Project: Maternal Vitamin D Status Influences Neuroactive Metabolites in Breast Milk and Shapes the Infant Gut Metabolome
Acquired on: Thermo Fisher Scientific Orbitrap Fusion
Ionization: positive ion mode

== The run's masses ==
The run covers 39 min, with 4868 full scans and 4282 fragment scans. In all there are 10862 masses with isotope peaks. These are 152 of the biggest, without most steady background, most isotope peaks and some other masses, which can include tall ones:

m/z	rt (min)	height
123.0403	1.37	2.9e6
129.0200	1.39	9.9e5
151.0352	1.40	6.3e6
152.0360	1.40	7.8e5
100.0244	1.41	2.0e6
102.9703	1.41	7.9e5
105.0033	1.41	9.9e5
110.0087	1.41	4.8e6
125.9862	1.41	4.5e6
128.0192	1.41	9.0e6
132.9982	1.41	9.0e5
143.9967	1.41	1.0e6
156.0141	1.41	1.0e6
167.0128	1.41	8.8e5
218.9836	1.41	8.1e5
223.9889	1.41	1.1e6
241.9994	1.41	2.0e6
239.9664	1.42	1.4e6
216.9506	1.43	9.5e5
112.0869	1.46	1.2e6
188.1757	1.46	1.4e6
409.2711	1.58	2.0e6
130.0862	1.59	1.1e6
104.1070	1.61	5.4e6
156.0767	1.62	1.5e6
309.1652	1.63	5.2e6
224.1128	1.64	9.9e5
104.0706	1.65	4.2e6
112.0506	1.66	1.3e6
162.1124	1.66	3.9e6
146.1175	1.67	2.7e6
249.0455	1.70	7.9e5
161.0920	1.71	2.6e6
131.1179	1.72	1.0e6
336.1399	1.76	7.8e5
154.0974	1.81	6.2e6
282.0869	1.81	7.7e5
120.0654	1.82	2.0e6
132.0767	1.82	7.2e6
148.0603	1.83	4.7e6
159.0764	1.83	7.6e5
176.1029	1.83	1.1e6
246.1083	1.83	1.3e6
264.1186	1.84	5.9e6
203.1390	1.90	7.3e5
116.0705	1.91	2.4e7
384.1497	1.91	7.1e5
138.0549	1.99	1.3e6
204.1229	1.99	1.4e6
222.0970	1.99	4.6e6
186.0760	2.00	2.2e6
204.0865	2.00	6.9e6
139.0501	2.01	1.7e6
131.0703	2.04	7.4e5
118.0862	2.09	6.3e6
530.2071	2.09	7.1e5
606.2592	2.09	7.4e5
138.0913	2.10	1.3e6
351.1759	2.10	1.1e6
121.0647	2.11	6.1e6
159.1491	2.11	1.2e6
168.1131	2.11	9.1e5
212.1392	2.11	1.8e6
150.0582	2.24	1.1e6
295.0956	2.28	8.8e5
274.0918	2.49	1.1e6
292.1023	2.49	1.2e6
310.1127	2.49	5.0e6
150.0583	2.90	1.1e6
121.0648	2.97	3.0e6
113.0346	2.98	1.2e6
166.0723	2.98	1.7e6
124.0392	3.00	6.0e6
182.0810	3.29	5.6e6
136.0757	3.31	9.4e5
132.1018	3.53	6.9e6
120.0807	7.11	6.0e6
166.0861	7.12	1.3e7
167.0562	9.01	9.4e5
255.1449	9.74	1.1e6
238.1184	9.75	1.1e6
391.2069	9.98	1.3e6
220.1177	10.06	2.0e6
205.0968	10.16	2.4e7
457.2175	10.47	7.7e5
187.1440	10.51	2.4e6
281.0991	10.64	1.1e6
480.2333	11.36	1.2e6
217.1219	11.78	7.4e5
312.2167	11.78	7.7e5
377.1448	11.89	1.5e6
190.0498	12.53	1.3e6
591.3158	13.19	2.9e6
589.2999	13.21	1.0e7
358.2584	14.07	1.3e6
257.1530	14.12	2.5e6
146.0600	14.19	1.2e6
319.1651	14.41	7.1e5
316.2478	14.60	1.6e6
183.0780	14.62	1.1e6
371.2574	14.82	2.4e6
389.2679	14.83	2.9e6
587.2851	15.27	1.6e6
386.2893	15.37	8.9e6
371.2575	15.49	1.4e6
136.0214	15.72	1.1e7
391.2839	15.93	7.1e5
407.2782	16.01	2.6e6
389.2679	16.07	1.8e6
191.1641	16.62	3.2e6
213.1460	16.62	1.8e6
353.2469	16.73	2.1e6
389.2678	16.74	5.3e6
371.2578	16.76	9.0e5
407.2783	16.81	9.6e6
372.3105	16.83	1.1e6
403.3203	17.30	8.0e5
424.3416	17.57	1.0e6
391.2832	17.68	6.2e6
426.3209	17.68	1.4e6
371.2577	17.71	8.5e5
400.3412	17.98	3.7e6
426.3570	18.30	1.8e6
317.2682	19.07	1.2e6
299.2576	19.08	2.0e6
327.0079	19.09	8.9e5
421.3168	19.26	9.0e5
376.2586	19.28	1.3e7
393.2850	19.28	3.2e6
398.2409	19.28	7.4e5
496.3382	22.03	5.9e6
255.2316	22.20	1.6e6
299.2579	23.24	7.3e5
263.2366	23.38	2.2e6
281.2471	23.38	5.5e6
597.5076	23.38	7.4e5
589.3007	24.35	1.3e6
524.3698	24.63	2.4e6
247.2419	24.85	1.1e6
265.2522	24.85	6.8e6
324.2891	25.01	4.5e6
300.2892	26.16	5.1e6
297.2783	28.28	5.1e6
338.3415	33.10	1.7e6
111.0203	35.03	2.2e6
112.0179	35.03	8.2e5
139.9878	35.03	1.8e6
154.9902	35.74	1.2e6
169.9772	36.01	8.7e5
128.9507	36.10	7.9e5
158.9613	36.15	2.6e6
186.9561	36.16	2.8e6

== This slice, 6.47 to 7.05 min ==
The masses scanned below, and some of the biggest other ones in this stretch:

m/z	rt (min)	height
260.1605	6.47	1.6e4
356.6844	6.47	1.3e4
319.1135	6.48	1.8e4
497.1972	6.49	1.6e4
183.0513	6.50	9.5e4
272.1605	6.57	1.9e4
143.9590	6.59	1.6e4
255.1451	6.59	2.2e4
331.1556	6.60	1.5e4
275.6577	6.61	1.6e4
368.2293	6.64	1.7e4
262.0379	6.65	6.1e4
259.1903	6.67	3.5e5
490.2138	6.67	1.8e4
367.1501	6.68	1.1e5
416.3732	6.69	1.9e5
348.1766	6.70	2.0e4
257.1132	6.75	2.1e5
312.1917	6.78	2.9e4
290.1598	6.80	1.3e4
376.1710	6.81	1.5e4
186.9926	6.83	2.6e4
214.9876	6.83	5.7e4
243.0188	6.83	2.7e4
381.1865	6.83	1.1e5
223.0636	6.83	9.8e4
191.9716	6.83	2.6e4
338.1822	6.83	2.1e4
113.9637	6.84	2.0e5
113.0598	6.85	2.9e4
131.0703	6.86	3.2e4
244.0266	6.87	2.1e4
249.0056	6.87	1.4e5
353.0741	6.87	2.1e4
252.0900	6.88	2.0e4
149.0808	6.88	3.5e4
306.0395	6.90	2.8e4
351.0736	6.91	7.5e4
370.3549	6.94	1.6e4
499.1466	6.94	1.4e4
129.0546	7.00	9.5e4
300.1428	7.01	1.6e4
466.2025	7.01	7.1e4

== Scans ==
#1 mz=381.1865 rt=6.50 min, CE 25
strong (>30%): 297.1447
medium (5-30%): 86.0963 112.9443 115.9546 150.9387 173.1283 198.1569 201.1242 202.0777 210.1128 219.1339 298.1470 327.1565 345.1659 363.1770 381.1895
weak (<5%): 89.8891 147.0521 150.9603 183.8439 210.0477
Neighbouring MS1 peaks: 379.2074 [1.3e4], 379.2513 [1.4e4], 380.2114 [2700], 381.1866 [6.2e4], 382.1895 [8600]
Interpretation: Ion C15H29N2O9+, likely [M+H]+ of C15H28N2O9; structure open. Class: Carboxylic acids and derivatives.
Peak formulas, by exact mass:
- 381.1895 precursor
- 363.1770 C15H27N2O8+ (H2O lost)
- 345.1659 C15H25N2O7+ (2 H2O lost)
- 297.1447 C14H21N2O5+
- 219.1339 C9H19N2O4+
- 201.1242 C9H17N2O3+
- 173.1283 C8H17N2O2+
- 86.0963 C5H12N+

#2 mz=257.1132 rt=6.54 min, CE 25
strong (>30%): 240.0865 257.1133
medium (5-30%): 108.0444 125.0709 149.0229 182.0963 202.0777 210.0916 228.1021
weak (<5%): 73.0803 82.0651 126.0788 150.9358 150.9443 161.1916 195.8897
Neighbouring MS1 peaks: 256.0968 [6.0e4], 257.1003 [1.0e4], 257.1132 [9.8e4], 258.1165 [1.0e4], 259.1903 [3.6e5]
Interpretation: Tentatively 1-(beta-Ribofuranosyl)-1,4-dihydronicotinamide, NC(=O)C1=CN(C2OC(CO)C(O)C2O)C=CC1 (C11H16N2O5, [M+H]+).
Peak formulas, by exact mass:
- 257.1133 precursor
- 240.0865 C11H14NO5+ (NH3 lost)
- 149.0229 C8H5O3+
- 125.0709 C6H9N2O+
- 108.0444 C6H6NO+
- 82.0651 C5H8N+
Candidates for C11H16N2O5 [M+H]+, with the chance of each:
- 1-(beta-Ribofuranosyl)-1,4-dihydronicotinamide, NC(=O)C1=CN(C2OC(CO)C(O)C2O)C=CC1 53%
- NC(=O)C1=CN(C2(O)COC(CO)C2O)C=CC1 4%
- other 43%

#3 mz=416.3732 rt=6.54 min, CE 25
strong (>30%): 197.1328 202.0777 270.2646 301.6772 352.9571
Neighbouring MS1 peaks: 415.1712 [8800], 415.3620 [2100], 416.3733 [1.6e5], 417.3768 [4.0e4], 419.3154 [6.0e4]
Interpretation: Best ion formula, uncertain: C24H50NO4+.

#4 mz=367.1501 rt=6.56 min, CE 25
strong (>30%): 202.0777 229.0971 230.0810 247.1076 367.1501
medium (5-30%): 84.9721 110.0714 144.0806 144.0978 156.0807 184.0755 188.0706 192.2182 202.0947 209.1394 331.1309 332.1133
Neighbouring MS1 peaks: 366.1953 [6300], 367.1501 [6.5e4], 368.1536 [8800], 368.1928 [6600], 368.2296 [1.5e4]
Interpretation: Best ion formula, uncertain: C17H23N2O7+.
Peak formulas, by exact mass:
- 367.1501 precursor
- 332.1133 C17H18NO6+ (H2O + NH3 lost)
- 247.1076 C13H15N2O3+
- 230.0810 C13H12NO3+
- 229.0971 C13H13N2O2+
- 188.0706 C11H10NO2+
- 184.0755 C12H10NO+
- 156.0807 C11H10N+
- 144.0806 C10H10N+
Candidates for C17H22N2O7 [M+H]+, with the chance of each:
- Tryptophan 2-C-mannoside, NC(Cc1c(C2OC(CO)C(O)C(O)C2O)[nH]c2ccccc12)C(=O)O 22%
- other 78%

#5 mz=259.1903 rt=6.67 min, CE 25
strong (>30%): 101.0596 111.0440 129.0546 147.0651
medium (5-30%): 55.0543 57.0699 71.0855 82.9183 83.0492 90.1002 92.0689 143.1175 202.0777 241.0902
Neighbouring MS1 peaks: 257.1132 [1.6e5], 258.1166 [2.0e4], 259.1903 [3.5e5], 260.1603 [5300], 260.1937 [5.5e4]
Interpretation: Likely Mono(2-ethylhexyl) adipate, CCCCC(CC)COC(=O)CCCCC(=O)O or a close isomer (C14H26O4, [M+H]+). Class: Fatty Acyls.
Peak formulas, by exact mass:
- 147.0651 C6H11O4+
- 129.0546 C6H9O3+
- 111.0440 C6H7O2+
- 101.0596 C5H9O2+
- 83.0492 C5H7O+
- 71.0855 C5H11+
- 57.0699 C4H9+
- 55.0543 C4H7+
Candidates for C14H26O4 [M+H]+, with the chance of each:
- Mono(2-ethylhexyl) adipate, CCCCC(CC)COC(=O)CCCCC(=O)O 20%
- Diisobutyl adipate, CC(C)COC(=O)CCCCC(=O)OCC(C)C 4%
- other 76%

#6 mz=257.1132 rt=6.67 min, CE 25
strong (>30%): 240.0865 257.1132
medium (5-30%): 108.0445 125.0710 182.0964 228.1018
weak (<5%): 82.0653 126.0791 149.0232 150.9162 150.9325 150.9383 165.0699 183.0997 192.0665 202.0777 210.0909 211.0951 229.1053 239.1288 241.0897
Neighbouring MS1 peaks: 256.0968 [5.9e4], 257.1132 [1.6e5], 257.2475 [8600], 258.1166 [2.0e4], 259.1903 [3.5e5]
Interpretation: Tentatively 1-(beta-Ribofuranosyl)-1,4-dihydronicotinamide, NC(=O)C1=CN(C2OC(CO)C(O)C2O)C=CC1 (C11H16N2O5, [M+H]+).
Peak formulas, by exact mass:
- 257.1132 precursor
- 240.0865 C11H14NO5+ (NH3 lost)
- 149.0232 C8H5O3+
- 125.0710 C6H9N2O+
- 108.0445 C6H6NO+
- 82.0653 C5H8N+
Candidates for C11H16N2O5 [M+H]+, with the chance of each:
- 1-(beta-Ribofuranosyl)-1,4-dihydronicotinamide, NC(=O)C1=CN(C2OC(CO)C(O)C2O)C=CC1 54%
- NC(=O)C1=CN(C2(O)COC(CO)C2O)C=CC1 4%
- other 42%

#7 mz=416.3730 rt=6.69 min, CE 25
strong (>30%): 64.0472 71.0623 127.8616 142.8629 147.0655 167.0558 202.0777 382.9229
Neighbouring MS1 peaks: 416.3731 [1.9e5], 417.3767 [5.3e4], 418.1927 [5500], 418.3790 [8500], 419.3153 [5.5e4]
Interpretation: Best ion formula, uncertain: C24H50NO4+. Some main peaks are unassigned, so the spectrum may be mixed.

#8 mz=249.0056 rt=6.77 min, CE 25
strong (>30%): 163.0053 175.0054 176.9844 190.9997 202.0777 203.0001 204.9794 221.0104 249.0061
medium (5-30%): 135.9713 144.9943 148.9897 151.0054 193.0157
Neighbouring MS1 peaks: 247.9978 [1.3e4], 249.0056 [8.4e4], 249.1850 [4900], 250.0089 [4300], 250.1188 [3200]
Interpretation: Neutral losses: CO to 221.0104, CH2O2 to 203.0001, C2H2O3 to 175.0054, C3H2O3 to 163.0053. Ranked ion formulas (unconfirmed): C11H6ClN2O3+ 0.08.

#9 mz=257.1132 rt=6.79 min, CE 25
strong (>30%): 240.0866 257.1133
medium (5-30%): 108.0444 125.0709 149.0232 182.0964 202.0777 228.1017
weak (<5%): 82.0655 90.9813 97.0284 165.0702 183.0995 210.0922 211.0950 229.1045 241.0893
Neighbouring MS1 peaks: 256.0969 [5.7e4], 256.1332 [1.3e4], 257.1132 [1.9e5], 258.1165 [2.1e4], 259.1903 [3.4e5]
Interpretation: Tentatively 1-(beta-Ribofuranosyl)-1,4-dihydronicotinamide, NC(=O)C1=CN(C2OC(CO)C(O)C2O)C=CC1 (C11H16N2O5, [M+H]+).
Peak formulas, by exact mass:
- 257.1133 precursor
- 240.0866 C11H14NO5+ (NH3 lost)
- 149.0232 C8H5O3+
- 125.0709 C6H9N2O+
- 108.0444 C6H6NO+
- 97.0284 C5H5O2+
- 82.0655 C5H8N+
Candidates for C11H16N2O5 [M+H]+, with the chance of each:
- 1-(beta-Ribofuranosyl)-1,4-dihydronicotinamide, NC(=O)C1=CN(C2OC(CO)C(O)C2O)C=CC1 55%
- NC(=O)C1=CN(C2(O)COC(CO)C2O)C=CC1 4%
- other 41%

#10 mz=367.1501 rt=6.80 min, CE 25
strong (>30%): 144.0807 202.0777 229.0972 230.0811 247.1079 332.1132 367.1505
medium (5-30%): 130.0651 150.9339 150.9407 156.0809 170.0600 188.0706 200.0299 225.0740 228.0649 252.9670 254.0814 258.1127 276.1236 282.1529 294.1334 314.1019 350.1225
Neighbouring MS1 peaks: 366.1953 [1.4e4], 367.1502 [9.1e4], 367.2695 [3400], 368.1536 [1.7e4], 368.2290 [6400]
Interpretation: Tentatively Tryptophan 2-C-mannoside, NC(Cc1c(C2OC(CO)C(O)C(O)C2O)[nH]c2ccccc12)C(=O)O (C17H22N2O7, [M+H]+).
Peak formulas, by exact mass:
- 367.1505 precursor
- 350.1225 C17H20NO7+ (NH3 lost)
- 332.1132 C17H18NO6+ (H2O + NH3 lost)
- 314.1019 C17H16NO5+ (2 H2O + NH3 lost)
- 294.1334 C15H20NO5+ (C2H3NO2 lost)
- 276.1236 C15H18NO4+ (C2H5NO3 lost)
- 258.1127 C15H16NO3+
- 254.0814 C15H12NO3+
- 247.1079 C13H15N2O3+
- 230.0811 C13H12NO3+
- 229.0972 C13H13N2O2+
- 188.0706 C11H10NO2+
- 170.0600 C11H8NO+
- 156.0809 C11H10N+
- 144.0807 C10H10N+
- 130.0651 C9H8N+
Candidates for C17H22N2O7 [M+H]+, with the chance of each:
- Tryptophan 2-C-mannoside, NC(Cc1c(C2OC(CO)C(O)C(O)C2O)[nH]c2ccccc12)C(=O)O 58%
- O=C(O)C1Cc2c([nH]c3ccccc23)C(C(O)C(O)C(O)C(O)CO)N1 14%
- 1-beta-D-Glucopyranosyl-L-tryptophan, NC(Cc1cn(C2OC(CO)C(O)C(O)C2O)c2ccccc12)C(=O)O 4%
- other 24%

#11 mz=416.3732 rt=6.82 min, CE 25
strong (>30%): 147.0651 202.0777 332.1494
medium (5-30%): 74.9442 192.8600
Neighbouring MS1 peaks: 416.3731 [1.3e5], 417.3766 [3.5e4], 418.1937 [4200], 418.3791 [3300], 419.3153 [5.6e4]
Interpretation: Best ion formula, uncertain: C24H50NO4+.

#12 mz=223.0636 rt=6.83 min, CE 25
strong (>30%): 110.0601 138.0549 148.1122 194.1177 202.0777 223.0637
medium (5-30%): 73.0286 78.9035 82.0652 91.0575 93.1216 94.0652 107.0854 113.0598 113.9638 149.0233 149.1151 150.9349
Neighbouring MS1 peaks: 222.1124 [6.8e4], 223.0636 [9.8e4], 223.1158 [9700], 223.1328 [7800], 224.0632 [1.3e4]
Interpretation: Low-mass fragments fit 113.0598 C6H9O2+, 110.0601 C6H8NO+, 107.0854 C8H11+, 94.0652 C6H8N+, 82.0652 C5H8N+, 73.0286 C3H5O2+.

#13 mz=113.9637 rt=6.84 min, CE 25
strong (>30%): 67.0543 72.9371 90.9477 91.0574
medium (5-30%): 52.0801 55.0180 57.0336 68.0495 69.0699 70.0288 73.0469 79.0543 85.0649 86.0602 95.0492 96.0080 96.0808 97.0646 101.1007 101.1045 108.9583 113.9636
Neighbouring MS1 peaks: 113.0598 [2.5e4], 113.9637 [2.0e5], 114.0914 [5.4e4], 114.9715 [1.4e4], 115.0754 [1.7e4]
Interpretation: Unassigned.

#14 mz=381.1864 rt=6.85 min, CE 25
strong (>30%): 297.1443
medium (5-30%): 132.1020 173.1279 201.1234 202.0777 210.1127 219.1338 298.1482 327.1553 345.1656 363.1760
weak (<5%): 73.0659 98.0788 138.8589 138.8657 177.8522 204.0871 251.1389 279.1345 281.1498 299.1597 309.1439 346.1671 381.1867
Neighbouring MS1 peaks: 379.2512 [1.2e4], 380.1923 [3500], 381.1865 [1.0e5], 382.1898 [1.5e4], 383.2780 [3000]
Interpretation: Ion C15H29N2O9+, likely [M+H]+ of C15H28N2O9; structure open.
Peak formulas, by exact mass:
- 381.1867 precursor
- 363.1760 C15H27N2O8+ (H2O lost)
- 345.1656 C15H25N2O7+ (2 H2O lost)
- 327.1553 C15H23N2O6+ (3 H2O lost)
- 297.1443 C14H21N2O5+
- 219.1338 C9H19N2O4+
- 201.1234 C9H17N2O3+
- 173.1279 C8H17N2O2+
- 132.1020 C6H14NO2+

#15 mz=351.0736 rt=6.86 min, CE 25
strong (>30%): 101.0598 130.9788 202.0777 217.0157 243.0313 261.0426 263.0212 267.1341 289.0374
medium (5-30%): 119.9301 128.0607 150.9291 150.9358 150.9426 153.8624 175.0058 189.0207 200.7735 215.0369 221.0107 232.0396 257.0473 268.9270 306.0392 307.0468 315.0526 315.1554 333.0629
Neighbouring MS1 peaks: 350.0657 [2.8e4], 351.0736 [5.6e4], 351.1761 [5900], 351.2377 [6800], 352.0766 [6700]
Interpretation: Neutral losses: H2O to 333.0629, 2 H2O to 315.0526, C6H10O5 to 189.0207. Low-mass fragments fit 101.0598 C5H9O2+.

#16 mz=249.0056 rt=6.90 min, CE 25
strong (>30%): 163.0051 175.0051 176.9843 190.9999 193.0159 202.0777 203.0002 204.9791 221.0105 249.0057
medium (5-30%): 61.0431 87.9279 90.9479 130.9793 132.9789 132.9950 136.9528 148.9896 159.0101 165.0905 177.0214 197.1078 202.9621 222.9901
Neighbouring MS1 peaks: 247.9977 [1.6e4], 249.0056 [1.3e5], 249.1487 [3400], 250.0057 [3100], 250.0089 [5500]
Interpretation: Neutral losses: CO to 221.0105, CH2O2 to 203.0002, C2H2O3 to 175.0051, C3H2O3 to 163.0051.

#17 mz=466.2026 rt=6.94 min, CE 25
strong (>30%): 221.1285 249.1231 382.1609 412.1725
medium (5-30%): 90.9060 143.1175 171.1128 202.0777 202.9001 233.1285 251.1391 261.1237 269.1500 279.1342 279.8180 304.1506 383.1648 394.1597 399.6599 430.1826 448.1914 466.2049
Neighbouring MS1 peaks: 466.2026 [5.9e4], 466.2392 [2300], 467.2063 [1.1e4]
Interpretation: Neutral losses: 2 H2O to 430.1826, C6H10O5 to 304.1506. Ranked ion formulas (unconfirmed): C18H32N3O11+ 0.90. Top candidate: [M+H]+ of C18H31N3O11. Under C18H32N3O11+: fragment formulas: 448.1914 C18H30N3O10+, 430.1826 C18H28N3O9+, 412.1725 C18H26N3O8+, 394.1597 C18H24N3O7+, 382.1609 C17H24N3O7+, 304.1506 C12H22N3O6+, 269.1500 C13H21N2O4+, 251.1391 C13H19N2O3+, 249.1231 C13H17N2O3+, 233.1285 C13H17N2O2+, 221.1285 C12H17N2O2+, 171.1128 C8H15N2O2+, 143.1175 C7H15N2O+.

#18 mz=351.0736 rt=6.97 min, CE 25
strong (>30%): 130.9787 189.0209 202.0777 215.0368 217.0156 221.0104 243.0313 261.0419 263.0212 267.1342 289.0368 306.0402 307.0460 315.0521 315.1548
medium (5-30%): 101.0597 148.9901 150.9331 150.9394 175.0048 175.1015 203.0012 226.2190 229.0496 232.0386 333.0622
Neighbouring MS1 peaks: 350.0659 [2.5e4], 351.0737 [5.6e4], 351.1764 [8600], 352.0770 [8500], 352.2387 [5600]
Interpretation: Neutral losses: H2O to 333.0622, 2 H2O to 315.0521, C6H10O5 to 189.0209. Low-mass fragments fit 101.0597 C5H9O2+.

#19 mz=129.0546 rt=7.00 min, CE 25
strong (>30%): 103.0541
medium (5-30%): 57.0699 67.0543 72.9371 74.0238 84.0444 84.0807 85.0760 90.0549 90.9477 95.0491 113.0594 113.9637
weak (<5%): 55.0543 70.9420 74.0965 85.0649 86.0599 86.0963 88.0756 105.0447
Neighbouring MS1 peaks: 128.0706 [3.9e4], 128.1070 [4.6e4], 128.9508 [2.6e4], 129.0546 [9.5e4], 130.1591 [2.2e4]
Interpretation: Low-mass fragments fit 113.0594 C6H9O2+, 95.0491 C6H7O+, 84.0444 C4H6NO+, 74.0238 C2H4NO2+, 67.0543 C5H7+, 57.0699 C4H9+.

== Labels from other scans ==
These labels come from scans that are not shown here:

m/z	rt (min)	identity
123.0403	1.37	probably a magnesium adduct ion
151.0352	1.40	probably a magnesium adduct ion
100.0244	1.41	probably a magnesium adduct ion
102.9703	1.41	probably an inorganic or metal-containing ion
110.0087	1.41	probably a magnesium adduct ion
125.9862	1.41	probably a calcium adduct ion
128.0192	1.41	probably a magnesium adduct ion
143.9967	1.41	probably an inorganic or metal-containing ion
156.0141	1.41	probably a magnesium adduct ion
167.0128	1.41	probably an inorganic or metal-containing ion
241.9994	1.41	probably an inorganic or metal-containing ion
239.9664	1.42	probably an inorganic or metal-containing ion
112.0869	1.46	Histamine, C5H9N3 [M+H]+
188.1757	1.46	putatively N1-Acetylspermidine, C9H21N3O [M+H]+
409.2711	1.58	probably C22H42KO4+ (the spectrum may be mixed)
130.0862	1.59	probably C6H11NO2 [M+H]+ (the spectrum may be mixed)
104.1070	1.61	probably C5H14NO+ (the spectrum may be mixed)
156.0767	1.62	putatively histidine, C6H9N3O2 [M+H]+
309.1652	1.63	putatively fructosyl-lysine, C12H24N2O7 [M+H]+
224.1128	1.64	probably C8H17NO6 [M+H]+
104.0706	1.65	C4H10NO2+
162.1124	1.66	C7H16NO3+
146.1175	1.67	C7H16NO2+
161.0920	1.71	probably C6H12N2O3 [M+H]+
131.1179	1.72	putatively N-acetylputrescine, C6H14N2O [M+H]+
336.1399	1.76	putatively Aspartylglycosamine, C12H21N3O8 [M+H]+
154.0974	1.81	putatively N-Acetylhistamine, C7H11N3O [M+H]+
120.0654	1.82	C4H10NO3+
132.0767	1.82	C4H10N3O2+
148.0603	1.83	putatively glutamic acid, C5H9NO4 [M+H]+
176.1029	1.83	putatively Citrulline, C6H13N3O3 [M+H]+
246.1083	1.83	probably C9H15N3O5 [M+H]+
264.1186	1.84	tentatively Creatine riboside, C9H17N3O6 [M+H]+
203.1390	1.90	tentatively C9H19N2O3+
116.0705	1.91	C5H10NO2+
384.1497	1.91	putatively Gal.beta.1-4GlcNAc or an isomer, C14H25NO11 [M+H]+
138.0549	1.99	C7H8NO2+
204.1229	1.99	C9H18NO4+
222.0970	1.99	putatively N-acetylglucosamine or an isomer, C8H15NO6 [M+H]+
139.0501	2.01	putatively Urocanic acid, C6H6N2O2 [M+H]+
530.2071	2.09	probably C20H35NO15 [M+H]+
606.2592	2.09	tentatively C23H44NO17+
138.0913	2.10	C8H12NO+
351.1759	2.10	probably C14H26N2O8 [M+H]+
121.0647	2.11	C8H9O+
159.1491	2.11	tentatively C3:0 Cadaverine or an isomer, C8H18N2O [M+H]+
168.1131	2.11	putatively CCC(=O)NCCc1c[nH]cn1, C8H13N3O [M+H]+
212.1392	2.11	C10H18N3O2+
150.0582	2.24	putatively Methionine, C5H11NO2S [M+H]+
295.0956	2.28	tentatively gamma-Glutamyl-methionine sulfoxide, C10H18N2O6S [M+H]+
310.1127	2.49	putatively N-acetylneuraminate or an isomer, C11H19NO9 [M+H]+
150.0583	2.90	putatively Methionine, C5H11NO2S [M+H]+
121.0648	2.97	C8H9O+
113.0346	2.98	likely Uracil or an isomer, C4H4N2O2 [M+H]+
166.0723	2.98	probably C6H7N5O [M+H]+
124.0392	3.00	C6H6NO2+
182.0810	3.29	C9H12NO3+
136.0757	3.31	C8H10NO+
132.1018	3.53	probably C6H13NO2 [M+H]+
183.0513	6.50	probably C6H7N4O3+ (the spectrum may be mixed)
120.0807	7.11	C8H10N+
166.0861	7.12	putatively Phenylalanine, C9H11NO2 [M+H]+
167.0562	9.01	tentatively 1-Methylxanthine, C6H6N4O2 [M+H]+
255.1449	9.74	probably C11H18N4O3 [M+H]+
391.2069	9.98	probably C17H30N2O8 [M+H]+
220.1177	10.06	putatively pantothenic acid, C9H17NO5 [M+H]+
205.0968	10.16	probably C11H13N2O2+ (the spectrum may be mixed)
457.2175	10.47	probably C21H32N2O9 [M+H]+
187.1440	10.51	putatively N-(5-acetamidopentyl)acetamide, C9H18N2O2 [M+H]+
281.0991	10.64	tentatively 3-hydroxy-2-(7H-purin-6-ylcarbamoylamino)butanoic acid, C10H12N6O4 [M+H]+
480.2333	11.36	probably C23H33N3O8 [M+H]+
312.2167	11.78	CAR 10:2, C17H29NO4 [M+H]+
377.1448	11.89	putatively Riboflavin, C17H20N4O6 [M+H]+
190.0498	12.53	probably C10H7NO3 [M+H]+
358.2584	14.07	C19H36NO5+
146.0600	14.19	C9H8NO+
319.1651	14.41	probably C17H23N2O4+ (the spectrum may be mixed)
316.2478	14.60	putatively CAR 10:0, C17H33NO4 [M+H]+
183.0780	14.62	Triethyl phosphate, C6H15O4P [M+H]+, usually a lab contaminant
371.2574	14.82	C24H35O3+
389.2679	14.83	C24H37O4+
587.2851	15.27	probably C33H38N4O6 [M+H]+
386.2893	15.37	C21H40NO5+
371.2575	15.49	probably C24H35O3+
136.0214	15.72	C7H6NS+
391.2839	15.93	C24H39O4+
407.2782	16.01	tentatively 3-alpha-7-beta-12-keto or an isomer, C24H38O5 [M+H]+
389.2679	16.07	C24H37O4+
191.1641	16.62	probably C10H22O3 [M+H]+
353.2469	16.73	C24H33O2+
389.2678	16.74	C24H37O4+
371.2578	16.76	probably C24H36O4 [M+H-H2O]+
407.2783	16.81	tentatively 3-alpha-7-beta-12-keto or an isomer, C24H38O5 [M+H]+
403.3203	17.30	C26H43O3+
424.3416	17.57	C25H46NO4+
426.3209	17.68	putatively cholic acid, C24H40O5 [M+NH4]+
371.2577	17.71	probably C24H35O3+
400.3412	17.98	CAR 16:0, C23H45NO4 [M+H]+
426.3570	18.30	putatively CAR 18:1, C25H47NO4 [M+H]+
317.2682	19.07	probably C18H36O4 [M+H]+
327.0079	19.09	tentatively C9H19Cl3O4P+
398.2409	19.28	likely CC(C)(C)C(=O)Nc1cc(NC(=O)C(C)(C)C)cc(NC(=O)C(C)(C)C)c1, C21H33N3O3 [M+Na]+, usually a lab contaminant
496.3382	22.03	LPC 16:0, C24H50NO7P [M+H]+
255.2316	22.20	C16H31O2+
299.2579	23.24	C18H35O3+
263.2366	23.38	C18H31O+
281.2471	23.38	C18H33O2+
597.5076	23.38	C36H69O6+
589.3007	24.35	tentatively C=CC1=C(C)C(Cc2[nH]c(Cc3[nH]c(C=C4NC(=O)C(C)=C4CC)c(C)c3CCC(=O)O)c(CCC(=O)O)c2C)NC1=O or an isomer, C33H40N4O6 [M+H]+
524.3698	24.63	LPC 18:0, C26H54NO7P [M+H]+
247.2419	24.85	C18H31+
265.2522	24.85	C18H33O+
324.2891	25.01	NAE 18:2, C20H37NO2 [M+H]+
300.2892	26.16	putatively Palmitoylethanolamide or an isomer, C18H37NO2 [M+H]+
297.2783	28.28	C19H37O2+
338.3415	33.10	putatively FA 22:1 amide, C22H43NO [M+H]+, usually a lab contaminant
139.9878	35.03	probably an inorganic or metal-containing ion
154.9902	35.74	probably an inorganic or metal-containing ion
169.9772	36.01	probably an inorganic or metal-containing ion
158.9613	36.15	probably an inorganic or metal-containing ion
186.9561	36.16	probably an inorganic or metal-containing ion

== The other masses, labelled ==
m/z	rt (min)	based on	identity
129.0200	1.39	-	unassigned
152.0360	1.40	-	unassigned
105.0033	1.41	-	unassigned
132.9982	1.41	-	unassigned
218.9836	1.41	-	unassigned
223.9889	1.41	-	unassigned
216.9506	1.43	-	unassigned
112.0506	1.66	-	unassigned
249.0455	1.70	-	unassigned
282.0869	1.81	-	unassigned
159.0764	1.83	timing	probably [M+H-NH3]+ of the molecule that gives 176.1029 (putatively Citrulline)
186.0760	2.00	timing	probably [M+H-2H2O]+ of the molecule that gives 222.0970 (putatively N-acetylglucosamine or an isomer)
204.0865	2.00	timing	probably [M+H-H2O]+ of the molecule that gives 222.0970 (putatively N-acetylglucosamine or an isomer)
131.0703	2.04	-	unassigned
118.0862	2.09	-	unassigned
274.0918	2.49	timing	probably [M+H-2H2O]+ of the molecule that gives 310.1127 (putatively N-acetylneuraminate or an isomer)
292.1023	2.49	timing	probably [M+H-H2O]+ of the molecule that gives 310.1127 (putatively N-acetylneuraminate or an isomer)
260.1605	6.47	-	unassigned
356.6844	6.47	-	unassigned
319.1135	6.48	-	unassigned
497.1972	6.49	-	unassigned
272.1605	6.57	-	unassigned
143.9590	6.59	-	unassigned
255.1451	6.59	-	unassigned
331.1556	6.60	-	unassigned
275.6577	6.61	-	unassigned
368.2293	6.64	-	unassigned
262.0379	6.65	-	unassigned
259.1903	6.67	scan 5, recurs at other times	likely Mono(2-ethylhexyl) adipate or an isomer, C14H26O4 [M+H]+, usually a lab contaminant (perhaps background, or a peak's tail)
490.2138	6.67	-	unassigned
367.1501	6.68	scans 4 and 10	tentatively Tryptophan 2-C-mannoside, C17H22N2O7 [M+H]+
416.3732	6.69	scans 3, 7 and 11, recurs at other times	tentatively C24H50NO4+ (perhaps background, or a peak's tail)
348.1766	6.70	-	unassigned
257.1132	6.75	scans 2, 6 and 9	tentatively 1-(beta-Ribofuranosyl)-1,4-dihydronicotinamide, C11H16N2O5 [M+H]+
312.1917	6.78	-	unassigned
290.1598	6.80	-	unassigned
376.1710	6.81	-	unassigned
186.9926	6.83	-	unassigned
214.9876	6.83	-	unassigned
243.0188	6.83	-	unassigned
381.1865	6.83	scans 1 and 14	probably C15H28N2O9 [M+H]+
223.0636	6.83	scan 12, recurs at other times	unassigned (perhaps background, or a peak's tail)
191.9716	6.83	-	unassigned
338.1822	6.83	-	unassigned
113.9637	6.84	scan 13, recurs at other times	unassigned (perhaps background, or a peak's tail)
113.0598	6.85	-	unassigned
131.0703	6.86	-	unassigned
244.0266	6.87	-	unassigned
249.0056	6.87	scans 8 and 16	unassigned
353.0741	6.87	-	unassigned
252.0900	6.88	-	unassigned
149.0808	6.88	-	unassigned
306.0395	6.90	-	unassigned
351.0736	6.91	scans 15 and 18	unassigned
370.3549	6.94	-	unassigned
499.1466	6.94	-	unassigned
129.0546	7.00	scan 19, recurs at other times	unassigned (perhaps background, or a peak's tail)
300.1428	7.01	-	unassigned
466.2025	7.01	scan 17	unassigned
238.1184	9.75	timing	probably [M+H-NH3]+ of the molecule that gives 255.1449 (C11H18N4O3)
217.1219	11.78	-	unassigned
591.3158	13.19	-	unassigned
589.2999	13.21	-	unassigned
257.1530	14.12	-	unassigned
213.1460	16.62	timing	probably [M+Na]+ of the molecule that gives 191.1641 (C10H22O3)
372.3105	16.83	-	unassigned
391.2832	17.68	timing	probably [M+H-H2O]+ of the molecule that gives 426.3209 (putatively cholic acid)
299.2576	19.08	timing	probably [M+H-H2O]+ of the molecule that gives 317.2682 (C18H36O4)
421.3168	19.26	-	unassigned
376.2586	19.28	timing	probably [M+H]+ of the molecule that gives 398.2409 (C21H33N3O3), usually a lab contaminant
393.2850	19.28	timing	probably [M+NH4]+ of the molecule that gives 398.2409 (C21H33N3O3), usually a lab contaminant
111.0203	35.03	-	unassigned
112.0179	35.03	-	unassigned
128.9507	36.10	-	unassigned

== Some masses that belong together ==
- At 1.83 min, 2 masses probably come from one molecule, putatively Citrulline (C6H13N3O3): 176.1029 [M+H]+ and 159.0764 [M+H-NH3]+.
- At 1.99 min, 3 masses probably come from one molecule, putatively N-acetylglucosamine or an isomer (C8H15NO6): 222.0970 [M+H]+, 204.0865 [M+H-H2O]+ and 186.0760 [M+H-2H2O]+.
- At 2.49 min, 3 masses probably come from one molecule, putatively N-acetylneuraminate or an isomer (C11H19NO9): 310.1127 [M+H]+, 292.1023 [M+H-H2O]+ and 274.0918 [M+H-2H2O]+.
- At 9.74 min, 2 masses probably come from one molecule, C11H18N4O3: 255.1449 [M+H]+ and 238.1184 [M+H-NH3]+.
- At 16.62 min, 2 masses probably come from one molecule, C10H22O3: 191.1641 [M+H]+ and 213.1460 [M+Na]+.
- At 17.68 min, 2 masses probably come from one molecule, putatively cholic acid (C24H40O5): 426.3209 [M+NH4]+ and 391.2832 [M+H-H2O]+.
- At 19.07 min, 2 masses probably come from one molecule, C18H36O4: 317.2682 [M+H]+ and 299.2576 [M+H-H2O]+.
- At 19.28 min, 3 masses probably come from one molecule, likely CC(C)(C)C(=O)Nc1cc(NC(=O)C(C)(C)C)cc(NC(=O)C(C)(C)C)c1 (C21H33N3O3), usually a lab contaminant: 398.2409 [M+Na]+, 376.2586 [M+H]+ and 393.2850 [M+NH4]+.